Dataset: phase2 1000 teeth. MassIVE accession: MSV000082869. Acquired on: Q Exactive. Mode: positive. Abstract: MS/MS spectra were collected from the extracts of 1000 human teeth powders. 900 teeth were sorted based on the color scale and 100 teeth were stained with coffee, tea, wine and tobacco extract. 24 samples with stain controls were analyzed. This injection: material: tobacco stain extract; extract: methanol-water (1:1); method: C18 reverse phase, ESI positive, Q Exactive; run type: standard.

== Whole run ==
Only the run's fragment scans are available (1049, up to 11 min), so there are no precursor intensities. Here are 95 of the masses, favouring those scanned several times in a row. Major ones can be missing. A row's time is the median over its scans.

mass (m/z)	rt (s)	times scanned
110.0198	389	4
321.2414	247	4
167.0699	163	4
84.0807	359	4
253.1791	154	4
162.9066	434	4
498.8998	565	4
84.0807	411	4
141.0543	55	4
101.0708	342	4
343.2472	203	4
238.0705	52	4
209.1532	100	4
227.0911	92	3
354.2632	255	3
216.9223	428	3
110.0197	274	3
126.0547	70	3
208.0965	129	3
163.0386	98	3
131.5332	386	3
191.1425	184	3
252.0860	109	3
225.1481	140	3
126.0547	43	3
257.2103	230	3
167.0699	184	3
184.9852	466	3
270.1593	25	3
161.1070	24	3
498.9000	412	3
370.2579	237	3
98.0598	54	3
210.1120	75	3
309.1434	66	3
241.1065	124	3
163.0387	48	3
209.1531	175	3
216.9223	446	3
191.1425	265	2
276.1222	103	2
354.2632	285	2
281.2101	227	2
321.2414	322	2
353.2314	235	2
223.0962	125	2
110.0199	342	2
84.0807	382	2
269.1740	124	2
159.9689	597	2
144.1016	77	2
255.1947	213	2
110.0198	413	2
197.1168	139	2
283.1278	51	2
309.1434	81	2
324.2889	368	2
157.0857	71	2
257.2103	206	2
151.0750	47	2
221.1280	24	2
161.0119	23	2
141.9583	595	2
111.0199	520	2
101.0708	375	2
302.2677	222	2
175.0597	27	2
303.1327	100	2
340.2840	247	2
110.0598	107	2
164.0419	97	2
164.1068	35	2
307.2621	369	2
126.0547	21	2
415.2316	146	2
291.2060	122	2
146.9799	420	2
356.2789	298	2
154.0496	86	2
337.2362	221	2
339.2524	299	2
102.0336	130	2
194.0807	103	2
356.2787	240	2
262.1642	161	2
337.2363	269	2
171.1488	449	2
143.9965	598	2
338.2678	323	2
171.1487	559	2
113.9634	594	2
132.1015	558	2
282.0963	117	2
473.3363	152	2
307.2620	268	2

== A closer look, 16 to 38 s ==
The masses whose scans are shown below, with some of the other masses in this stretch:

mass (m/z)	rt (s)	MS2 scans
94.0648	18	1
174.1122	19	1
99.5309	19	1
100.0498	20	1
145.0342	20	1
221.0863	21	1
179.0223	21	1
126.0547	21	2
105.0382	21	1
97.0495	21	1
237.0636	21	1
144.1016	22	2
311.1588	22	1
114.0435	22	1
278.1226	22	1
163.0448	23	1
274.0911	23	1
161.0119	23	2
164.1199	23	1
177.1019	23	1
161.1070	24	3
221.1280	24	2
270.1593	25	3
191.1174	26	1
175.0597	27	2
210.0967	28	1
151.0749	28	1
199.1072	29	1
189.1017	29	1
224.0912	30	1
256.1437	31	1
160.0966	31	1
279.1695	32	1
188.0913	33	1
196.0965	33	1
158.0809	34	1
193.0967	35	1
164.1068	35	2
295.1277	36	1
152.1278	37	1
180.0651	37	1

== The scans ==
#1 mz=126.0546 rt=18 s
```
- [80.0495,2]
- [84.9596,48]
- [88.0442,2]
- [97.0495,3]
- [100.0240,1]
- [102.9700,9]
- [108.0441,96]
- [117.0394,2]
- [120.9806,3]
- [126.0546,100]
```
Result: C6H8NO2+; most likely C6H7NO2 as [M+H]+. No structure assigned. Estimated probability 0.97.
Peak formulas, by exact mass: 126.0546: C6H8NO2+ precursor; 108.0441: C6H6NO+ (loss of H2O)
Ranked candidates for C6H7NO2 [M+H]+: 4-Aminocatechol, Nc1ccc(O)c(O)c1: 13%; none of these: 87%

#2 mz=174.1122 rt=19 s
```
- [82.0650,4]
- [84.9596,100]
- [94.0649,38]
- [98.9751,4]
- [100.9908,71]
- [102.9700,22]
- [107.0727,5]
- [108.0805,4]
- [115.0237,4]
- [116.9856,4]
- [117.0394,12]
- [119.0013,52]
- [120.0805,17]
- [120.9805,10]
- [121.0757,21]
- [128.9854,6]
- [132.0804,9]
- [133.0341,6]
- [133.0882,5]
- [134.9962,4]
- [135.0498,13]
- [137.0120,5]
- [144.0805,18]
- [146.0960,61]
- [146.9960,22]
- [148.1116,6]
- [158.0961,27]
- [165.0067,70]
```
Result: Tentative composition C8H16NO3+. Much of the strong signal is not assigned to this ion.

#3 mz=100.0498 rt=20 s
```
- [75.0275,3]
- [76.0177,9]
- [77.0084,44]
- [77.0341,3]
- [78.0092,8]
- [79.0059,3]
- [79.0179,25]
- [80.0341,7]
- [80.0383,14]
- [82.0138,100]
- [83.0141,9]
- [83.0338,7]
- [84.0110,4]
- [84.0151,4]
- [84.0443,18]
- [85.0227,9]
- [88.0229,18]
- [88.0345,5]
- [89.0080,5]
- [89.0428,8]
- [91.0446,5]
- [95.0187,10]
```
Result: No confident formula. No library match.

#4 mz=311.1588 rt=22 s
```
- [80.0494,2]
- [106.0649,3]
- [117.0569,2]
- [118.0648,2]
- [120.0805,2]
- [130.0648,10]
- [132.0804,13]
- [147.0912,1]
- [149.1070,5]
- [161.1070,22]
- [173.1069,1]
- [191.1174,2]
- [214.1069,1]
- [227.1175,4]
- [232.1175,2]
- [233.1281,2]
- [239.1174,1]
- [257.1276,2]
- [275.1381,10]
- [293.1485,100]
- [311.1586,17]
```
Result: C15H23N2O5+; most likely C15H22N2O5 as [M+H]+. No structure assigned. A better scan would help confirm this. Estimated probability 0.76.
Peak formulas, by exact mass: 311.1586: C15H23N2O5+ precursor; 293.1485: C15H21N2O4+ (loss of H2O); 275.1381: C15H19N2O3+ (loss of 2 H2O); 161.1070: C10H13N2+ (loss of C5H10O5); 149.1070: C9H13N2+ (loss of C6H10O5); 132.0804: C9H10N+ (loss of C6H13NO5); 130.0648: C9H8N+ (loss of C6H15NO5)
Ranked candidates for C15H22N2O5 [M+H]+: CN(C)c1ccc(C=NC2C(O)OC(CO)C(O)C2O)cc1: 9%; OC1COC(O)(CN2CCCC2c2cccnc2)C(O)C1O: 3%; none of these: 88%

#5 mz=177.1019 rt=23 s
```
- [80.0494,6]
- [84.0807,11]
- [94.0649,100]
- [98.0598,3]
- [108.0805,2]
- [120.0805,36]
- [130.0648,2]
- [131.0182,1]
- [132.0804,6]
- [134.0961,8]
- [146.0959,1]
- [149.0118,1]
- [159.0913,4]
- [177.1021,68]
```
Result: C10H13N2O+; most likely C10H12N2O as [M+H]+. No structure assigned. Estimated probability 0.97. Likely class: Pyridines and derivatives.
Peak formulas, by exact mass: 177.1021: C10H13N2O+ precursor; 159.0913: C10H11N2+ (loss of H2O); 134.0961: C9H12N+ (loss of HNCO); 132.0804: C9H10N+ (loss of CH3NO); 120.0805: C8H10N+ (loss of C2H3NO); 94.0649: C6H8N+ (loss of C4H5NO); 84.0807: C5H10N+ (loss of C5H3NO); 80.0494: C5H6N+ (loss of C5H7NO)
Ranked candidates for C10H12N2O [M+H]+: cotinine, CN1C(=O)CCC1c1cccnc1: 27%; N-Formylnornicotine, O=CN1CCCC1c1cccnc1: 6%; none of these: 67%

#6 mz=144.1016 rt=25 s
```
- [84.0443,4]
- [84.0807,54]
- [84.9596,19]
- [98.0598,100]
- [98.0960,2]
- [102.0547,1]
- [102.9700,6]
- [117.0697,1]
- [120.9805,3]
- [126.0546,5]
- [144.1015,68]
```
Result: Composition C7H14NO2+; not identified further. Estimated probability 0.99.
Peak formulas, by exact mass: 144.1015: C7H14NO2+ precursor; 98.0598: C5H8NO+ (loss of C2H6O); 84.0807: C5H10N+ (loss of C2H4O2); 84.0443: C4H6NO+ (loss of C3H8O)

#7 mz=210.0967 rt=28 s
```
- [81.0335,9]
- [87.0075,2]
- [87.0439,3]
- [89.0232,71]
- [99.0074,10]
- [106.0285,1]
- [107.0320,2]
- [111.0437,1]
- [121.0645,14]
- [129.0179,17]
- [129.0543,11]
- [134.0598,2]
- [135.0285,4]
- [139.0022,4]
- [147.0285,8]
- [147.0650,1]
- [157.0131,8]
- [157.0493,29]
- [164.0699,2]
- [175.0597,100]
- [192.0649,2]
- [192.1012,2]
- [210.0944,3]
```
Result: C7H16NO6+; most likely C7H12O6 as [M+NH4]+. No structure assigned. Estimated probability 0.98.
Peak formulas, by exact mass: 210.0944: C7H16NO6+ precursor; 175.0597: C7H11O5+ (loss of H2O + NH3); 157.0493: C7H9O4+ (loss of 2 H2O + NH3); 147.0285: C5H7O5+; 129.0543: C6H9O3+; 129.0179: C5H5O4+; 99.0074: C4H3O3+; 89.0232: C3H5O3+ (loss of C4H11NO3); 81.0335: C5H5O+

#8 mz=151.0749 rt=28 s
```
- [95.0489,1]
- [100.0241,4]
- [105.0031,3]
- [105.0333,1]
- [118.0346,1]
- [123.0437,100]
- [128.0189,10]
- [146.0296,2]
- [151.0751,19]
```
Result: Composition C9H11O2+; not identified further. Estimated probability 1.00.
Peak formulas, by exact mass: 151.0751: C9H11O2+ precursor; 123.0437: C7H7O2+ (loss of C2H4)

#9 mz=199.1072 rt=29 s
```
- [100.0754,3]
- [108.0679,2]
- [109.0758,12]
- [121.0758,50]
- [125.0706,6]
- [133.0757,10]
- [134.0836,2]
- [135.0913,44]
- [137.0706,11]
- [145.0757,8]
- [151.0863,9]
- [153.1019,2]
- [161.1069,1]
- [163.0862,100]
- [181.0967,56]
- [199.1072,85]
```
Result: C9H15N2O3+; most likely C9H14N2O3 as [M+H]+. No structure assigned. Estimated probability 0.99. Likely class: Diazines.
Peak formulas, by exact mass: 199.1072: C9H15N2O3+ precursor; 181.0967: C9H13N2O2+ (loss of H2O); 163.0862: C9H11N2O+ (loss of 2 H2O); 151.0863: C8H11N2O+ (loss of CH4O2); 145.0757: C9H9N2+ (loss of 3 H2O); 137.0706: C7H9N2O+ (loss of C2H6O2); 135.0913: C8H11N2+ (loss of CH2O2 + H2O); 133.0757: C8H9N2+; 125.0706: C6H9N2O+ (loss of C3H6O2); 121.0758: C7H9N2+ (loss of C2H6O3); 109.0758: C6H9N2+ (loss of C3H6O3)
Ranked candidates for C9H14N2O3 [M+H]+: 2-Methyl-3-(2',3',4'-trihydroxybutyl)pyrazine, Cc1nccnc1CC(O)C(O)CO: 26%; 4-(6-methylpyrazin-2-yl)butane-1,2,3-triol, Cc1cncc(CC(O)C(O)CO)n1: 22%; none of these: 52%

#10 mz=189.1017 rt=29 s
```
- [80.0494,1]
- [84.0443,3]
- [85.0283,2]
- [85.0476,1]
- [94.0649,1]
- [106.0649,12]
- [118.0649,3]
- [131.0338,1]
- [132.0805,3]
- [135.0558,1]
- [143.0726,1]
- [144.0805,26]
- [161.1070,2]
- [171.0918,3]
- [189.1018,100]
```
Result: Composition C11H13N2O+; not identified further. Estimated probability 1.00.
Peak formulas, by exact mass: 189.1018: C11H13N2O+ precursor; 171.0918: C11H11N2+ (loss of H2O); 161.1070: C10H13N2+ (loss of CO); 144.0805: C10H10N+ (loss of CH3NO); 135.0558: C7H7N2O+ (loss of C4H6); 132.0805: C9H10N+ (loss of C2H3NO); 118.0649: C8H8N+ (loss of C3H5NO); 106.0649: C7H8N+ (loss of C4H5NO); 94.0649: C6H8N+ (loss of C5H5NO); 84.0443: C4H6NO+ (loss of C7H7N); 80.0494: C5H6N+ (loss of C6H7NO)
Ranked candidates for C11H12N2O [M+H]+: N'-Formylanatabine, O=CN1CC=CCC1c1cccnc1: 20%; none of these: 80%

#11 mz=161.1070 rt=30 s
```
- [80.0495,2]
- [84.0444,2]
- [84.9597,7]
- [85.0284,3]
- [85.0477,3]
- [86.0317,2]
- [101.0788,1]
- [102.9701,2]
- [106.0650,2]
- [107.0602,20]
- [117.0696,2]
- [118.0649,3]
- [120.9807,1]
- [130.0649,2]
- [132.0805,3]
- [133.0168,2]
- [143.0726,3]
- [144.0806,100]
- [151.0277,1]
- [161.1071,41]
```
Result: Composition C10H13N2+; not identified further. Possibly formed in the source. Estimated probability 1.00.
Peak formulas, by exact mass: 161.1071: C10H13N2+ precursor; 144.0806: C10H10N+ (loss of NH3); 107.0602: C6H7N2+ (loss of C4H6)

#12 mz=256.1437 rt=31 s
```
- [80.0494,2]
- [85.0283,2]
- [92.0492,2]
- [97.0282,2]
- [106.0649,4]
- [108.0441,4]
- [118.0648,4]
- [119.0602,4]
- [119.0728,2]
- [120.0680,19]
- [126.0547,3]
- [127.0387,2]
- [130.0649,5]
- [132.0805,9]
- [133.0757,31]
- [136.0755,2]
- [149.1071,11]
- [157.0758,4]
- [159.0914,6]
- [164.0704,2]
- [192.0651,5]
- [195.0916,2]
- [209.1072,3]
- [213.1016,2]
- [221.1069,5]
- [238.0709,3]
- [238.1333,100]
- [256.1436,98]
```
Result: C15H18N3O+; most likely C15H17N3O as [M+H]+. No structure assigned. Estimated probability 0.99.
Peak formulas, by exact mass: 256.1436: C15H18N3O+ precursor; 238.1333: C15H16N3+ (loss of H2O); 221.1069: C15H13N2+ (loss of H2O + NH3); 159.0914: C10H11N2+ (loss of C5H7NO); 149.1071: C9H13N2+ (loss of C6H5NO); 133.0757: C8H9N2+ (loss of C7H9NO); 132.0805: C9H10N+ (loss of C6H8N2O); 130.0649: C9H8N+ (loss of C6H10N2O); 120.0680: C7H8N2+•; 119.0602: C7H7N2+ (loss of C8H11NO); 108.0441: C6H6NO+ (loss of C9H12N2); 106.0649: C7H8N+ (loss of C8H10N2O)

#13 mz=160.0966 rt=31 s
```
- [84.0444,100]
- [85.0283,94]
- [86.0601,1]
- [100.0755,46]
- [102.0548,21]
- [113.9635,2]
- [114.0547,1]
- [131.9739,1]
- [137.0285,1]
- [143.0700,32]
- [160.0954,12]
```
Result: C7H14NO3+; most likely C7H13NO3 as [M+H]+. No structure assigned. Estimated probability 0.93.
Peak formulas, by exact mass: 160.0954: C7H14NO3+ precursor; 143.0700: C7H11O3+ (loss of NH3); 102.0548: C4H8NO2+ (loss of C3H6O); 100.0755: C5H10NO+ (loss of C2H4O2); 85.0283: C4H5O2+ (loss of C3H9NO); 84.0444: C4H6NO+ (loss of C3H8O2)
Ranked candidates for C7H13NO3 [M+H]+: prop-2-enyl 4-amino-3-hydroxybutanoate, C=CCOC(=O)CC(O)CN: 14%; none of these: 86%

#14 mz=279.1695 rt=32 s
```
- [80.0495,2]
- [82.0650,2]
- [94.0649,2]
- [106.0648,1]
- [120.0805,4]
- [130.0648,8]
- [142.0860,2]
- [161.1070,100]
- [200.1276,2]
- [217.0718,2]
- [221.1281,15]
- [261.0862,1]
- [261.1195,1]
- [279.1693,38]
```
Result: Tentative composition C15H23N2O3+. Estimated probability 0.73.
Peak formulas, by exact mass: 279.1693: C15H23N2O3+ precursor; 221.1281: C12H17N2O2+ (loss of C3H6O); 161.1070: C10H13N2+ (loss of C5H10O3); 130.0648: C9H8N+ (loss of C6H15NO3)

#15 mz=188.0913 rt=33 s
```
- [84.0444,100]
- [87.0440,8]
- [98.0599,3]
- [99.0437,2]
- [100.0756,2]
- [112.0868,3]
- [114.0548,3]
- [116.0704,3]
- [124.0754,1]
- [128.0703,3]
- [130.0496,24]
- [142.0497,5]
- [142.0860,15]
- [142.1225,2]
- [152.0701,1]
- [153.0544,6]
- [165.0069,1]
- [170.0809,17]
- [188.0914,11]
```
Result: Level 3: related to the [M+H]+ ion of Glutamic acid gamma methyl ester, COC(=O)CCC(N)C(=O)O, with +C2H2 (+26.0157 Da). Likely C8H13NO4, observed as [M+H]+. The link is tentative.
Peak formulas, by exact mass: 188.0914: C8H14NO4+ precursor; 170.0809: C8H12NO3+ (loss of H2O); 153.0544: C8H9O3+ (loss of H2O + NH3); 142.0860: C7H12NO2+ (loss of CH2O2); 130.0496: C5H8NO3+ (loss of C3H6O); 128.0703: C6H10NO2+ (loss of C2H4O2); 124.0754: C7H10NO+ (loss of CH2O2 + H2O); 116.0704: C5H10NO2+ (loss of C3H4O2); 99.0437: C5H7O2+ (loss of C3H7NO2); 98.0599: C5H8NO+ (loss of C3H6O3); 84.0444: C4H6NO+ (loss of C4H8O3)

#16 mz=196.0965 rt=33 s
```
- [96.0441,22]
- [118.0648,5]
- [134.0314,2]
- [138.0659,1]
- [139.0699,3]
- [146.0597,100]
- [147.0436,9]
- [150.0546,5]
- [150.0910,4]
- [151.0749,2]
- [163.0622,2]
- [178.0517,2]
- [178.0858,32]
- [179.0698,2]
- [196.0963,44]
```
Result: C10H14NO3+; most likely C10H13NO3 as [M+H]+. No structure assigned. Estimated probability 0.75.
Peak formulas, by exact mass: 196.0963: C10H14NO3+ precursor; 178.0858: C10H12NO2+ (loss of H2O); 150.0546: C8H8NO2+ (loss of C2H6O); 147.0436: C9H7O2+; 146.0597: C9H8NO+; 118.0648: C8H8N+ (loss of C2H6O3); 96.0441: C5H6NO+ (loss of C5H8O2)

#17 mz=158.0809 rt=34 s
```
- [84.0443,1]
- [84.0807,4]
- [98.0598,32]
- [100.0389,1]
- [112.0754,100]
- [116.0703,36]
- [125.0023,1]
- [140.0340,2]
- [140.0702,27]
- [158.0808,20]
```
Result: C7H12NO3+; most likely C7H11NO3 as [M+H]+. No structure assigned. Estimated probability 0.96.
Peak formulas, by exact mass: 158.0808: C7H12NO3+ precursor; 140.0702: C7H10NO2+ (loss of H2O); 116.0703: C5H10NO2+ (loss of C2H2O); 112.0754: C6H10NO+ (loss of CH2O2); 98.0598: C5H8NO+ (loss of C2H4O2); 84.0807: C5H10N+ (loss of C2H2O3)
Ranked candidates for C7H11NO3 [M+H]+: N-acetylproline, CC(=O)N1CCCC1C(=O)O: 19%; none of these: 81%

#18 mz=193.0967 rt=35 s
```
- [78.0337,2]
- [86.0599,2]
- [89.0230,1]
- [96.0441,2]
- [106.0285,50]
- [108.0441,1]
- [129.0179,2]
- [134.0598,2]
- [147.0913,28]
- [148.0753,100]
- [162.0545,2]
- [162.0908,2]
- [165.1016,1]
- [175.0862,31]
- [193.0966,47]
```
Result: C10H13N2O2+; most likely C10H12N2O2 as [M+H]+. No structure assigned. Estimated probability 0.96.
Peak formulas, by exact mass: 193.0966: C10H13N2O2+ precursor; 175.0862: C10H11N2O+ (loss of H2O); 148.0753: C9H10NO+ (loss of CH3NO); 147.0913: C9H11N2+ (loss of CH2O2); 106.0285: C6H4NO+ (loss of C4H9NO)
Ranked candidates for C10H12N2O2 [M+H]+: 3-(4-Formylaminobutyryl)pyridine, O=CNCCCC(=O)c1cccnc1: 48%; none of these: 52%

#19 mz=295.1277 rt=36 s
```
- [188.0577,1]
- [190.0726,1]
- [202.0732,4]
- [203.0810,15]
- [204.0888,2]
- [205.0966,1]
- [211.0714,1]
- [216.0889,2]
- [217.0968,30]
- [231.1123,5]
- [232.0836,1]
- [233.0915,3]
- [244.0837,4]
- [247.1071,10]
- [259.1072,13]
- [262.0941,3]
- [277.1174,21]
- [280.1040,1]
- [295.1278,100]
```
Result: C14H19N2O5+; most likely C14H18N2O5 as [M+H]+. No structure assigned. Estimated probability 0.85.
Peak formulas, by exact mass: 295.1278: C14H19N2O5+ precursor; 277.1174: C14H17N2O4+ (loss of H2O); 259.1072: C14H15N2O3+ (loss of 2 H2O); 247.1071: C13H15N2O3+ (loss of CH4O2); 244.0837: C13H12N2O3+•; 233.0915: C12H13N2O3+ (loss of C2H6O2); 231.1123: C13H15N2O2+ (loss of CH2O2 + H2O); 217.0968: C12H13N2O2+ (loss of C2H6O3); 203.0810: C11H11N2O2+ (loss of C3H8O3); 202.0732: C11H10N2O2+•

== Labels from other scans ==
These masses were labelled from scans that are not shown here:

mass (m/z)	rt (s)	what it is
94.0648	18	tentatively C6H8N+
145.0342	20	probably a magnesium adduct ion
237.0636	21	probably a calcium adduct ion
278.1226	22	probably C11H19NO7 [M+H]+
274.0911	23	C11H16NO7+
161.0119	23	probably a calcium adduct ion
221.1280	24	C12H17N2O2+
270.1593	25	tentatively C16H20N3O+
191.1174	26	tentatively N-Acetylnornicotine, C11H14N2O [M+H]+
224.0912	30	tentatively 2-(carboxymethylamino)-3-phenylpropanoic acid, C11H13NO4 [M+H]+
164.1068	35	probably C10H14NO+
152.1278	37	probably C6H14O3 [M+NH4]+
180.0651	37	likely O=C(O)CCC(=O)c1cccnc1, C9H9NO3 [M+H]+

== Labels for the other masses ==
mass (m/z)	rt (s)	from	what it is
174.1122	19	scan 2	tentatively C8H16NO3+ (the spectrum may be mixed)
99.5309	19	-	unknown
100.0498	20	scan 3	unknown
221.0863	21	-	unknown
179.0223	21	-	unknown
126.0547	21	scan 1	probably C6H7NO2 [M+H]+
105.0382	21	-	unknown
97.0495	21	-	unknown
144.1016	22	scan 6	C7H14NO2+
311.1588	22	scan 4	probably C15H22N2O5 [M+H]+
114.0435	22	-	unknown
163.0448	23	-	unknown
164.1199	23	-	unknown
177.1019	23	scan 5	probably C10H12N2O [M+H]+
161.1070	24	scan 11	C10H13N2+
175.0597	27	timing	probably [M+H-H2O]+ of the molecule that gives 210.0967 (C7H12O6)
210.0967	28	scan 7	probably C7H12O6 [M+NH4]+
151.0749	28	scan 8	C9H11O2+
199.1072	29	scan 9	probably C9H14N2O3 [M+H]+
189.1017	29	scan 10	C11H13N2O+
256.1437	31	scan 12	probably C15H17N3O [M+H]+
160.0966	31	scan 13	probably C7H13NO3 [M+H]+
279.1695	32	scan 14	tentatively C15H23N2O3+
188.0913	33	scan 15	probably C8H13NO4 [M+H]+
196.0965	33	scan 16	probably C10H13NO3 [M+H]+
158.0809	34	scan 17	probably C7H11NO3 [M+H]+
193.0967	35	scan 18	probably C10H12N2O2 [M+H]+
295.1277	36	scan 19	probably C14H18N2O5 [M+H]+

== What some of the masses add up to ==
- At 28 s, 2 masses probably come from one molecule, C7H12O6: 210.0967 [M+NH4]+ and 175.0597 [M+H-H2O]+.